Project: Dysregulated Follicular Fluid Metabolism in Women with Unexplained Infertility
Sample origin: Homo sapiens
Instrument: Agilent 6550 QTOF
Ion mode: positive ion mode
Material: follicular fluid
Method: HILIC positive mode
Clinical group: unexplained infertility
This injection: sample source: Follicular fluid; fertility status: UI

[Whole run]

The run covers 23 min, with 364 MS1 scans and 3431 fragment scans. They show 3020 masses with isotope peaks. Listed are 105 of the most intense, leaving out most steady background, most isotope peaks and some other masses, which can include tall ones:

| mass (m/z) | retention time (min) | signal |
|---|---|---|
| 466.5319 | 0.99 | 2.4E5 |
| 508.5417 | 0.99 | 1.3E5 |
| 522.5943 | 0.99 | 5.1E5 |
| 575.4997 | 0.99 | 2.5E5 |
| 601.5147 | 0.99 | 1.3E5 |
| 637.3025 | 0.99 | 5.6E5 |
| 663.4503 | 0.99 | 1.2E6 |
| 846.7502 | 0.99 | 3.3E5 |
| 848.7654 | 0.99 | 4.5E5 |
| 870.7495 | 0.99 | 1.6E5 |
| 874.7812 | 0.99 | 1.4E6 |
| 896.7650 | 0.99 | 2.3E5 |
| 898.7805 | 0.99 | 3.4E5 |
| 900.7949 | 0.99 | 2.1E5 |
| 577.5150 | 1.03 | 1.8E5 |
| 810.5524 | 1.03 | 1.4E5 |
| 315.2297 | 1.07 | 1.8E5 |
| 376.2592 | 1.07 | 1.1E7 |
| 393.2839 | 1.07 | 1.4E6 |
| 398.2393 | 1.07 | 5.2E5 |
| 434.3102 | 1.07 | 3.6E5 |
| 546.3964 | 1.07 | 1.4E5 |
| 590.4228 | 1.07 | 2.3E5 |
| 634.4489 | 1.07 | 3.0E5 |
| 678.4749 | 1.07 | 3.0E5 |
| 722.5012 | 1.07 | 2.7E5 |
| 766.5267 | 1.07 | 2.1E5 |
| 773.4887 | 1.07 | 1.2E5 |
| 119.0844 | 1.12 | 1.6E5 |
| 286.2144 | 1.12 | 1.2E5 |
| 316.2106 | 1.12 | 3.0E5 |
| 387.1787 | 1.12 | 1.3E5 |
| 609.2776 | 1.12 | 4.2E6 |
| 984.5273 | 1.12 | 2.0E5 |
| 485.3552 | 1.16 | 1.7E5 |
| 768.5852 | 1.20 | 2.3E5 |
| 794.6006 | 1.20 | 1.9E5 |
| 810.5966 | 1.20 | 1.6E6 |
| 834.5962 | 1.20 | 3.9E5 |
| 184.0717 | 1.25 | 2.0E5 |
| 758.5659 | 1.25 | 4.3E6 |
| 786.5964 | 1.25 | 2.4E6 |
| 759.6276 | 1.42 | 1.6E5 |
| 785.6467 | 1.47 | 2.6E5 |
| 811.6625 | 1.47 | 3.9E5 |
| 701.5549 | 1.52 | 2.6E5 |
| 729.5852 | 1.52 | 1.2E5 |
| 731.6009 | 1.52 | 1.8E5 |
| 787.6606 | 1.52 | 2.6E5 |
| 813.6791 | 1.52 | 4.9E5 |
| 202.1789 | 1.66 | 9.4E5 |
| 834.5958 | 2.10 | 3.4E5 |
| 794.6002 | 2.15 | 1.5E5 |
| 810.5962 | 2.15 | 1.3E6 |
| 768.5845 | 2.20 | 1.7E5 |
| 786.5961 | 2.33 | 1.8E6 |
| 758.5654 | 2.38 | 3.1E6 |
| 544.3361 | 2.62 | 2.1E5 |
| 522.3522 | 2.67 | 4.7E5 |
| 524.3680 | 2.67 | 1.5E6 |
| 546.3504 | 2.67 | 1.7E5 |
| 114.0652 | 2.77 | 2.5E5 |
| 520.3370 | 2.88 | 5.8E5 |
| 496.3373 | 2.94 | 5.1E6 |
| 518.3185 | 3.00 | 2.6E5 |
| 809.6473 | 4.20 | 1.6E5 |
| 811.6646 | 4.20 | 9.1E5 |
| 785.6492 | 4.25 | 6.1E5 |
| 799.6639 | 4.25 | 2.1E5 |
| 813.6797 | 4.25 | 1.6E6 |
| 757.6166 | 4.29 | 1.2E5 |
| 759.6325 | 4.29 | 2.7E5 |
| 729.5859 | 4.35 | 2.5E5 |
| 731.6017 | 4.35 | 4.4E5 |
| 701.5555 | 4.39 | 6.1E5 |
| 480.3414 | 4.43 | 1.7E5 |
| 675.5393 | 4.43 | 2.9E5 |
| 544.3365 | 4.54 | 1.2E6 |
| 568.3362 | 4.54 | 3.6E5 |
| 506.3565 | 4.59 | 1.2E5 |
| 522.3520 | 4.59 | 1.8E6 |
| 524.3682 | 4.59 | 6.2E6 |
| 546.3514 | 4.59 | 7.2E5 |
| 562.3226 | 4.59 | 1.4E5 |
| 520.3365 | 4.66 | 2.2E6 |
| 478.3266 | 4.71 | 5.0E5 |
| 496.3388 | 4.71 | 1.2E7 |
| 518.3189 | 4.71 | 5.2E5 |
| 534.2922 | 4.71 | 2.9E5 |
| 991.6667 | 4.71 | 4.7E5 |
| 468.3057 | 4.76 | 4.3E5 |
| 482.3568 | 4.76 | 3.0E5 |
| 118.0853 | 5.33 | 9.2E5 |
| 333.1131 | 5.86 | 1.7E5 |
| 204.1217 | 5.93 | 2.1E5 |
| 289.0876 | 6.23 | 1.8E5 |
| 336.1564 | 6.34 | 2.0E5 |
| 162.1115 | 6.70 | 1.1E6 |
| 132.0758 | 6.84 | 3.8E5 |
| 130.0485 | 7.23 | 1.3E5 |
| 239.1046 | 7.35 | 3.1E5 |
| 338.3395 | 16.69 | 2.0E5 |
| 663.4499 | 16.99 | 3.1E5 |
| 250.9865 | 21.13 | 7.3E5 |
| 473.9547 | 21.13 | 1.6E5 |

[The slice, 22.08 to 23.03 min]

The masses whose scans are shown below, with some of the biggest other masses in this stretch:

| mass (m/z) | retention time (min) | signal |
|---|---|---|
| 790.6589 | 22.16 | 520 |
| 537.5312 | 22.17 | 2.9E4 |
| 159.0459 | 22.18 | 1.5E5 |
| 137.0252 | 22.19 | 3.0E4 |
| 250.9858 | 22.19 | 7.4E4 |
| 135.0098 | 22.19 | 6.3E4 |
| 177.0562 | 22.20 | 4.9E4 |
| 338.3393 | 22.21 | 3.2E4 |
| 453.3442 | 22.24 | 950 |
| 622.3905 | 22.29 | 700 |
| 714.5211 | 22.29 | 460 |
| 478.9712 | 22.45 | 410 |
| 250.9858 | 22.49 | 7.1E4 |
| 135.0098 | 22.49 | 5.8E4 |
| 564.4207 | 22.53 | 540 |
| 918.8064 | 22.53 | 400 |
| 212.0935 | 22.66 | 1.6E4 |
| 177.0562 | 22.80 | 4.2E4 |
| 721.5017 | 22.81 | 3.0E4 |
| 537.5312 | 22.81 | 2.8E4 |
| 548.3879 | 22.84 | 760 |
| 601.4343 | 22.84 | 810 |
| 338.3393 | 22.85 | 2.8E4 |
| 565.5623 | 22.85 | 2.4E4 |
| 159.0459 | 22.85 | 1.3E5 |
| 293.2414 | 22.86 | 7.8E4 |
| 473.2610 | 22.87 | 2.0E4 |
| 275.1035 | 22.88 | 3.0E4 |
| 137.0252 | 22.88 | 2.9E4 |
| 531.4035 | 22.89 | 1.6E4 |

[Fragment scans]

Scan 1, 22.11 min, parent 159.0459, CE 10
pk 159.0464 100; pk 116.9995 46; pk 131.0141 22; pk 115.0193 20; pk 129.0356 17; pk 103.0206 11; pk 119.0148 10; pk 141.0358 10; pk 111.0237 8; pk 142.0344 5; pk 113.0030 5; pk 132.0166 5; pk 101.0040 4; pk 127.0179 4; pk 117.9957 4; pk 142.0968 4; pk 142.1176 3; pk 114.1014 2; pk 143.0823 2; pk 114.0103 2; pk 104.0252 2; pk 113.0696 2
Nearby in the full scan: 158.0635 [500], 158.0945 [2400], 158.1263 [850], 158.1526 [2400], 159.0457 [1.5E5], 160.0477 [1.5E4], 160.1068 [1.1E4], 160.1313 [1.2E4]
Losses from the precursor: H2O to 141.0358, C2H4 to 131.0141, CH2O to 129.0356, C3H6 to 116.9995.

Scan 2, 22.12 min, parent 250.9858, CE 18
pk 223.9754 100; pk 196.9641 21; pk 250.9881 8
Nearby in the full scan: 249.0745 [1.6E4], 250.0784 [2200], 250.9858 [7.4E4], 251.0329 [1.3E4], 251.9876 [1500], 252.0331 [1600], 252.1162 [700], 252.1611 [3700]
Reads as inorganic or metal-containing ion. A better scan would help confirm this. Estimated probability 0.78.

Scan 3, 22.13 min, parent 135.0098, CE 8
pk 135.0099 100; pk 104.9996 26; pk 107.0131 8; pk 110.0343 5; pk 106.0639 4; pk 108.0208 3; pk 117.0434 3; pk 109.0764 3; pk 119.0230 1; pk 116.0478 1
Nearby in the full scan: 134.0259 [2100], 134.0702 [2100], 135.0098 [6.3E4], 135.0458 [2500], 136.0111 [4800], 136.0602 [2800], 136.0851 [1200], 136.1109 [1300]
Losses from the precursor: CH2O to 104.9996.

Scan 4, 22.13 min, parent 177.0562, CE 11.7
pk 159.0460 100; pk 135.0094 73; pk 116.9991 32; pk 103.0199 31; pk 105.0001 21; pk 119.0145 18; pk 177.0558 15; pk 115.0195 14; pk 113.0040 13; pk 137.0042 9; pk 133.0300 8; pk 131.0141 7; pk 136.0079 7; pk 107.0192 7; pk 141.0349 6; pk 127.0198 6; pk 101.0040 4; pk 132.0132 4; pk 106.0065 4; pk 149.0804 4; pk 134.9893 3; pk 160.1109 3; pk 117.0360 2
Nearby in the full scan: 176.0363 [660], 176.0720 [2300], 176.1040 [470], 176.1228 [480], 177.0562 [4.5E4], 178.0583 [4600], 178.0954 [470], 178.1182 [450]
Likely aluminium adduct ion: AlC5H12NO4+. Estimated probability 0.73.

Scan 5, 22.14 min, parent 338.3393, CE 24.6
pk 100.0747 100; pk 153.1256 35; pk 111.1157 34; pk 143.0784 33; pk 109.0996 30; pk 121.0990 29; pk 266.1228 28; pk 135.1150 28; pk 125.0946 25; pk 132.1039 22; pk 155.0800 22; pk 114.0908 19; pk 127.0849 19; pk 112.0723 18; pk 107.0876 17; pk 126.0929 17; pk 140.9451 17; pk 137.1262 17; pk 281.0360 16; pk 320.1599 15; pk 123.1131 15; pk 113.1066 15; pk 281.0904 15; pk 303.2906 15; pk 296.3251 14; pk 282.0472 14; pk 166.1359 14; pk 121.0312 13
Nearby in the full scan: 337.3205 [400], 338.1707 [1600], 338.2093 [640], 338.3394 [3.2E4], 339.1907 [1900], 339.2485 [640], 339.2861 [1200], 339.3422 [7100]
Ion formula probably C22H44NO+. Much of the strong signal is not assigned to this ion.

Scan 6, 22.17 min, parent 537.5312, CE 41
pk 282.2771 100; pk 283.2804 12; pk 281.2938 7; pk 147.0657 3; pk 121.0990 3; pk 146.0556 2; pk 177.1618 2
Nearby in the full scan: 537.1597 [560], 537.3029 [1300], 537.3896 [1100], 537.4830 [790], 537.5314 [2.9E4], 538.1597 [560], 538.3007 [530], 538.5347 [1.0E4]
Tentatively N-[2-(hexadecanoylamino)ethyl]hexadecanamide, CCCCCCCCCCCCCCCC(=O)NCCNC(=O)CCCCCCCCCCCCCCC or a related isomer (C34H68N2O2, [M+H]+). Estimated probability 0.65.
Peak assignments: 282.2771 = C18H36NO+

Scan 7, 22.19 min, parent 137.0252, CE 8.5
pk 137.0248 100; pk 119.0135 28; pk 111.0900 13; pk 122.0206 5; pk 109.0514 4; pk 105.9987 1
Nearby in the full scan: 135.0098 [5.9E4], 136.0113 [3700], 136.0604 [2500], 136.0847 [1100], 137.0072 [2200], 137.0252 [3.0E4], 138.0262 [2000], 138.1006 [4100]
Ion formula probably C4H9O3S+. A better scan would help confirm this.

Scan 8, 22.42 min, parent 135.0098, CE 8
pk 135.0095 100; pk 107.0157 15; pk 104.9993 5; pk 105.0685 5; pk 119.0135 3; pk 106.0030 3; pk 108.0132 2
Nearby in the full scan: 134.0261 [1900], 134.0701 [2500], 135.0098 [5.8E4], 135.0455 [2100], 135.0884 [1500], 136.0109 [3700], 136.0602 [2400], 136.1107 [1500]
Losses from the precursor: CO to 107.0157, CH2O to 104.9993.

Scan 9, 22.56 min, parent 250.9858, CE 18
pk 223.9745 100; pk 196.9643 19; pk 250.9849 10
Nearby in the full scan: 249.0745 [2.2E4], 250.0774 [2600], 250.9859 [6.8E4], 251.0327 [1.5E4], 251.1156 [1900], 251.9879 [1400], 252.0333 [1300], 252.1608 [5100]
Reads as inorganic or metal-containing ion. A better scan would help confirm this. Estimated probability 0.78.

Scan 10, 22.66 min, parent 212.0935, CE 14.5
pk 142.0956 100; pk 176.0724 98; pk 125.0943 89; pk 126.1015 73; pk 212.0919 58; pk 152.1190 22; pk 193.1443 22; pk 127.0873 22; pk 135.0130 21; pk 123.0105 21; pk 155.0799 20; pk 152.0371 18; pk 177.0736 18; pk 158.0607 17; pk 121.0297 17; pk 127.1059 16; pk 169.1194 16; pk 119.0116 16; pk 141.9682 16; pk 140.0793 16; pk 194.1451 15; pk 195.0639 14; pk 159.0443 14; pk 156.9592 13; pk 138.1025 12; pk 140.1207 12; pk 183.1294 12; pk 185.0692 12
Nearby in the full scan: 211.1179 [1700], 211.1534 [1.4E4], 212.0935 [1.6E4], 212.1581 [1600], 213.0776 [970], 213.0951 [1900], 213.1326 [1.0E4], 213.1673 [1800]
Losses from the precursor: 2 H2O to 176.0724, 3 H2O to 158.0607, C3H9NO2 to 121.0297. Small ions: 126.1015 C6H12N3+.

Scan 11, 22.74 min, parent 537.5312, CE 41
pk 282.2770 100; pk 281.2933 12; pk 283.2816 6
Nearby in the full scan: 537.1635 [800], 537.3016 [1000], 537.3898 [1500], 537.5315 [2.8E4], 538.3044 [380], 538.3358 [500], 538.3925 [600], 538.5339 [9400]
Tentatively N-[2-(hexadecanoylamino)ethyl]hexadecanamide, CCCCCCCCCCCCCCCC(=O)NCCNC(=O)CCCCCCCCCCCCCCC or a related isomer (C34H68N2O2, [M+H]+). Estimated probability 0.66. Class: Fatty Acyls.
Peak assignments: 281.2933 = C18H37N2+; 282.2770 = C18H36NO+

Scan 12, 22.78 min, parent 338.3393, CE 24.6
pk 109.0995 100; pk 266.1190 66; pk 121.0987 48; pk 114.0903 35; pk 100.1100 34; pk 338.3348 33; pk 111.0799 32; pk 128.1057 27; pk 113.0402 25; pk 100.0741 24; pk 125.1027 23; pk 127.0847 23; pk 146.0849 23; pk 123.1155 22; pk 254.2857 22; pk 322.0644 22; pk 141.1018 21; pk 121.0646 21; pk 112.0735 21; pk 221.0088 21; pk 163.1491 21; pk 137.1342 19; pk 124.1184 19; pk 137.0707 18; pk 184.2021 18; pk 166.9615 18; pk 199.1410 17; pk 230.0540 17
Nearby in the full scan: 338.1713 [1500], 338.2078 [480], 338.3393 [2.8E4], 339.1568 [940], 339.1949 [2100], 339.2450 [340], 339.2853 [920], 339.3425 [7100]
Ion formula probably C22H44NO+. Much of the strong signal is not assigned to this ion.

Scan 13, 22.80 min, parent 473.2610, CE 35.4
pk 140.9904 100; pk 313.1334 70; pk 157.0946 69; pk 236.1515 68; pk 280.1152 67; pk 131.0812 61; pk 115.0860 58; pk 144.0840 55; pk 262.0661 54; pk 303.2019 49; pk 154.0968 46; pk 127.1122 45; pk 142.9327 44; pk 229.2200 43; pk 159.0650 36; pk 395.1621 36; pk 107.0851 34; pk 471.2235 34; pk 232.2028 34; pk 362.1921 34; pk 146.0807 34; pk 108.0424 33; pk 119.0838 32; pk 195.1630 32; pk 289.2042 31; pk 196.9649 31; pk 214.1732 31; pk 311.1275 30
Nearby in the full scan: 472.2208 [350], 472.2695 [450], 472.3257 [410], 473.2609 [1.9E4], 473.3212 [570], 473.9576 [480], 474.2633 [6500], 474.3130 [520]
Small ions: 159.0650 C8H7N4+, 115.0860 C5H11N2O+.

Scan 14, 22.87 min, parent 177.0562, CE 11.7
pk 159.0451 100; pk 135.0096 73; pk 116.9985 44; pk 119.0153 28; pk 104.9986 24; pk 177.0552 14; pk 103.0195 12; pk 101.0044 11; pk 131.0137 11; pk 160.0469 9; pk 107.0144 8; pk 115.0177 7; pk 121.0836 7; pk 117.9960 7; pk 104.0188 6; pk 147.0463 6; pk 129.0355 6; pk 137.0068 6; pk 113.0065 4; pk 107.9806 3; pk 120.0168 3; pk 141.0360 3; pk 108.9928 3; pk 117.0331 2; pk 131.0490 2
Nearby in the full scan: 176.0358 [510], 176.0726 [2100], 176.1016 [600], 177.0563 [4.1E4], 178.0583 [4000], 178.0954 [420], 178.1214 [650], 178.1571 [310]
Likely aluminium adduct ion: AlC5H12NO4+. Estimated probability 0.73.

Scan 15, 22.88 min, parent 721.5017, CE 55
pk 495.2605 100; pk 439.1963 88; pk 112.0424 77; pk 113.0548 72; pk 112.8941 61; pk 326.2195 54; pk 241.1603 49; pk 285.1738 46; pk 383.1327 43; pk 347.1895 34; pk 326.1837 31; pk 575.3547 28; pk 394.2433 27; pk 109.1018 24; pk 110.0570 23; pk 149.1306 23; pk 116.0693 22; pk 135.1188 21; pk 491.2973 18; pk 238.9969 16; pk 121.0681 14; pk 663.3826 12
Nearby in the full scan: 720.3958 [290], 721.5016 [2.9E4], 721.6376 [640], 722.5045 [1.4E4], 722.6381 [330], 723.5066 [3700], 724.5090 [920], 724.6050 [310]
Small ions: 149.1306 C11H17+, 116.0693 C5H10NO2+.

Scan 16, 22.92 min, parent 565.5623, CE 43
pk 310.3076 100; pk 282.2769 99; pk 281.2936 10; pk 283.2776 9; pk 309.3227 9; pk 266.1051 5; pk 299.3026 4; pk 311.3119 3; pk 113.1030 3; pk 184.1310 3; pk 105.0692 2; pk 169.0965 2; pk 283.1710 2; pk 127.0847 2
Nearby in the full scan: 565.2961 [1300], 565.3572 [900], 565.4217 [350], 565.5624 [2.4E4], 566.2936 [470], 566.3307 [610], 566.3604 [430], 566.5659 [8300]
Likely N-[2-(hexadecanoylamino)ethyl]octadecanamide, CCCCCCCCCCCCCCCCCC(=O)NCCNC(=O)CCCCCCCCCCCCCCC or a close isomer (C36H72N2O2, [M+H]+). Estimated probability 0.72.
Peak assignments: 282.2769 = C18H36NO+; 309.3227 = C20H41N2+; 310.3076 = C20H40NO+

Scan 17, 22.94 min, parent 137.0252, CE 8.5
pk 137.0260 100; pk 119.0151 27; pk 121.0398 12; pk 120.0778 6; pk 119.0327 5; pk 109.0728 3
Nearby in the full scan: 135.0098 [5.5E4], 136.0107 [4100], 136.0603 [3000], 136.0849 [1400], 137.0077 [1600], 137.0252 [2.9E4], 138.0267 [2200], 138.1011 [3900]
Losses from the precursor: H2O to 119.0151.

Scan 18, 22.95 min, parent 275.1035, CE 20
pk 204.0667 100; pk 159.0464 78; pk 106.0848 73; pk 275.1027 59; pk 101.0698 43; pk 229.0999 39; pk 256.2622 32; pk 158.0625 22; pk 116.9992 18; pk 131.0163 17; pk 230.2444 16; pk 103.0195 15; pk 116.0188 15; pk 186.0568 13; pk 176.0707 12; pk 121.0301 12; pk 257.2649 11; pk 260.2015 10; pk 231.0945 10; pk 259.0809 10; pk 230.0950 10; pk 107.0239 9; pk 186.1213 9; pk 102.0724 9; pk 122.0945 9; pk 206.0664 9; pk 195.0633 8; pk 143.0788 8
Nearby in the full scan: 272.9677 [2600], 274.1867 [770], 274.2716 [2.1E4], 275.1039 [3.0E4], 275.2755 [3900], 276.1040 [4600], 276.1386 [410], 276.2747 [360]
Small ions: 106.0848 C4H12NO2+, 101.0698 C4H9N2O+.

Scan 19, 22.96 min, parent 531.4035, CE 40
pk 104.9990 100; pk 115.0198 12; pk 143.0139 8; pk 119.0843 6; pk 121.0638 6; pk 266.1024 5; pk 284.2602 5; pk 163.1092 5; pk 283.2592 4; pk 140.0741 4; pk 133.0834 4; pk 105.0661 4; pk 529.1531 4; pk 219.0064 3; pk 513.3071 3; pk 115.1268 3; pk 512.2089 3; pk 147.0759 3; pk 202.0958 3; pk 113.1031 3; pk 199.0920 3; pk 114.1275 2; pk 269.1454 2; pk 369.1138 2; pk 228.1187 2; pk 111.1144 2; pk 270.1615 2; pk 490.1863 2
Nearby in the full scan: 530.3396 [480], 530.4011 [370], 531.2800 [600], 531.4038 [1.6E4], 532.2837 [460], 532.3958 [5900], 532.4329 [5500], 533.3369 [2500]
Small ions: 121.0638 C8H9O+, 119.0843 C9H11+.

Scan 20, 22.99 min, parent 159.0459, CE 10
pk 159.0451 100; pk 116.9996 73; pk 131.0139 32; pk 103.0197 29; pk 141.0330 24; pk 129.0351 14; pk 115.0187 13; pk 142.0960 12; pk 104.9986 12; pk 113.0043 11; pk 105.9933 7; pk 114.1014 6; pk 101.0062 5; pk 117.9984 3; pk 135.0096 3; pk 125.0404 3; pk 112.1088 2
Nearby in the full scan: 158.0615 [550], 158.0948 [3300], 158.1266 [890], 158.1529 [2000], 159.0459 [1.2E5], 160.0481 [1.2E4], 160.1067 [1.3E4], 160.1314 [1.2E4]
Losses from the precursor: C2H4 to 131.0139, CH2O to 129.0351, C3H6 to 116.9996, C2H6O to 113.0043.

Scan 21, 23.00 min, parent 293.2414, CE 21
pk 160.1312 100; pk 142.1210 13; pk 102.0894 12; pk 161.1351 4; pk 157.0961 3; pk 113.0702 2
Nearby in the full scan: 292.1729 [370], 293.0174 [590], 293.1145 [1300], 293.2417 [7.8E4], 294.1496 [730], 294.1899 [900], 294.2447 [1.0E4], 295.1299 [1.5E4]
[M+H]+ of C14H32N2O4; best candidate, uncertain: Edetol, CC(O)CN(CCN(CC(C)O)CC(C)O)CC(C)O. The call may need more than this one scan. Estimated probability 0.59.
Possible structures for C14H32N2O4 [M+H]+ (probability): Edetol, CC(O)CN(CCN(CC(C)O)CC(C)O)CC(C)O, p=59%; none of these, p=41%
Peak assignments: 102.0894 = C5H12NO+; 142.1210 = C8H16NO+; 160.1312 = C8H18NO2+

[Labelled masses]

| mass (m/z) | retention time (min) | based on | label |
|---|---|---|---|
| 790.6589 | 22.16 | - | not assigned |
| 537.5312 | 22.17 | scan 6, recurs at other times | tentatively N-[2-(hexadecanoylamino)ethyl]hexadecanamide or an isomer, C34H68N2O2 [M+H]+, usually a lab contaminant (perhaps background, or a peak's tail) |
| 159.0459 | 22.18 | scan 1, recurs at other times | not assigned (perhaps background, or a peak's tail) |
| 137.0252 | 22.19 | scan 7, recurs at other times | tentatively C4H9O3S+ (perhaps background, or a peak's tail) |
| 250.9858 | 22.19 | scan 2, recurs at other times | probably an inorganic or metal-containing ion (perhaps background, or a peak's tail) |
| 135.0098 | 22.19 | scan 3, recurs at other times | not assigned (perhaps background, or a peak's tail) |
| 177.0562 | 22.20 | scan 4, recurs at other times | probably an aluminium adduct ion (perhaps background, or a peak's tail) |
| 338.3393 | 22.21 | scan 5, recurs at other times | tentatively C22H44NO+ (the spectrum may be mixed) (perhaps background, or a peak's tail) |
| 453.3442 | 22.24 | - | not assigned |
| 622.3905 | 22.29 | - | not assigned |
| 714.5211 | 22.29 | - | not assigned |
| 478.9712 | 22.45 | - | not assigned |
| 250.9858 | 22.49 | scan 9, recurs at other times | probably an inorganic or metal-containing ion (perhaps background, or a peak's tail) |
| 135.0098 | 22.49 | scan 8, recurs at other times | not assigned (perhaps background, or a peak's tail) |
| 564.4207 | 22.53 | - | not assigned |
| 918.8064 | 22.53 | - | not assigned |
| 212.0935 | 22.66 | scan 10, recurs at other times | not assigned (perhaps background, or a peak's tail) |
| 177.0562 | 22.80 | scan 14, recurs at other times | probably an aluminium adduct ion (perhaps background, or a peak's tail) |
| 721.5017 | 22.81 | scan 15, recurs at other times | not assigned (perhaps background, or a peak's tail) |
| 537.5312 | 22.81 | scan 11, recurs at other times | tentatively N-[2-(hexadecanoylamino)ethyl]hexadecanamide or an isomer, C34H68N2O2 [M+H]+, usually a lab contaminant (perhaps background, or a peak's tail) |
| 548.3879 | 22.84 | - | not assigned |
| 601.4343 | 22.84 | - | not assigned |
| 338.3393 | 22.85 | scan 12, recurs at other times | tentatively C22H44NO+ (the spectrum may be mixed) (perhaps background, or a peak's tail) |
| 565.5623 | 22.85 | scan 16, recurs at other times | likely N-[2-(hexadecanoylamino)ethyl]octadecanamide or an isomer, C36H72N2O2 [M+H]+, usually a lab contaminant (perhaps background, or a peak's tail) |
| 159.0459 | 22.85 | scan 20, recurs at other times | not assigned (perhaps background, or a peak's tail) |
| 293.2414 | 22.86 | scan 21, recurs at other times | tentatively Edetol, C14H32N2O4 [M+H]+, usually a lab contaminant (perhaps background, or a peak's tail) |
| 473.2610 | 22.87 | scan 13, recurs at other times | not assigned (perhaps background, or a peak's tail) |
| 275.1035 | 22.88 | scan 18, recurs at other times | not assigned (perhaps background, or a peak's tail) |
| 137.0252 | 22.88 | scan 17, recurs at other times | not assigned (perhaps background, or a peak's tail) |
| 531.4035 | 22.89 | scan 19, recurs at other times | not assigned (perhaps background, or a peak's tail) |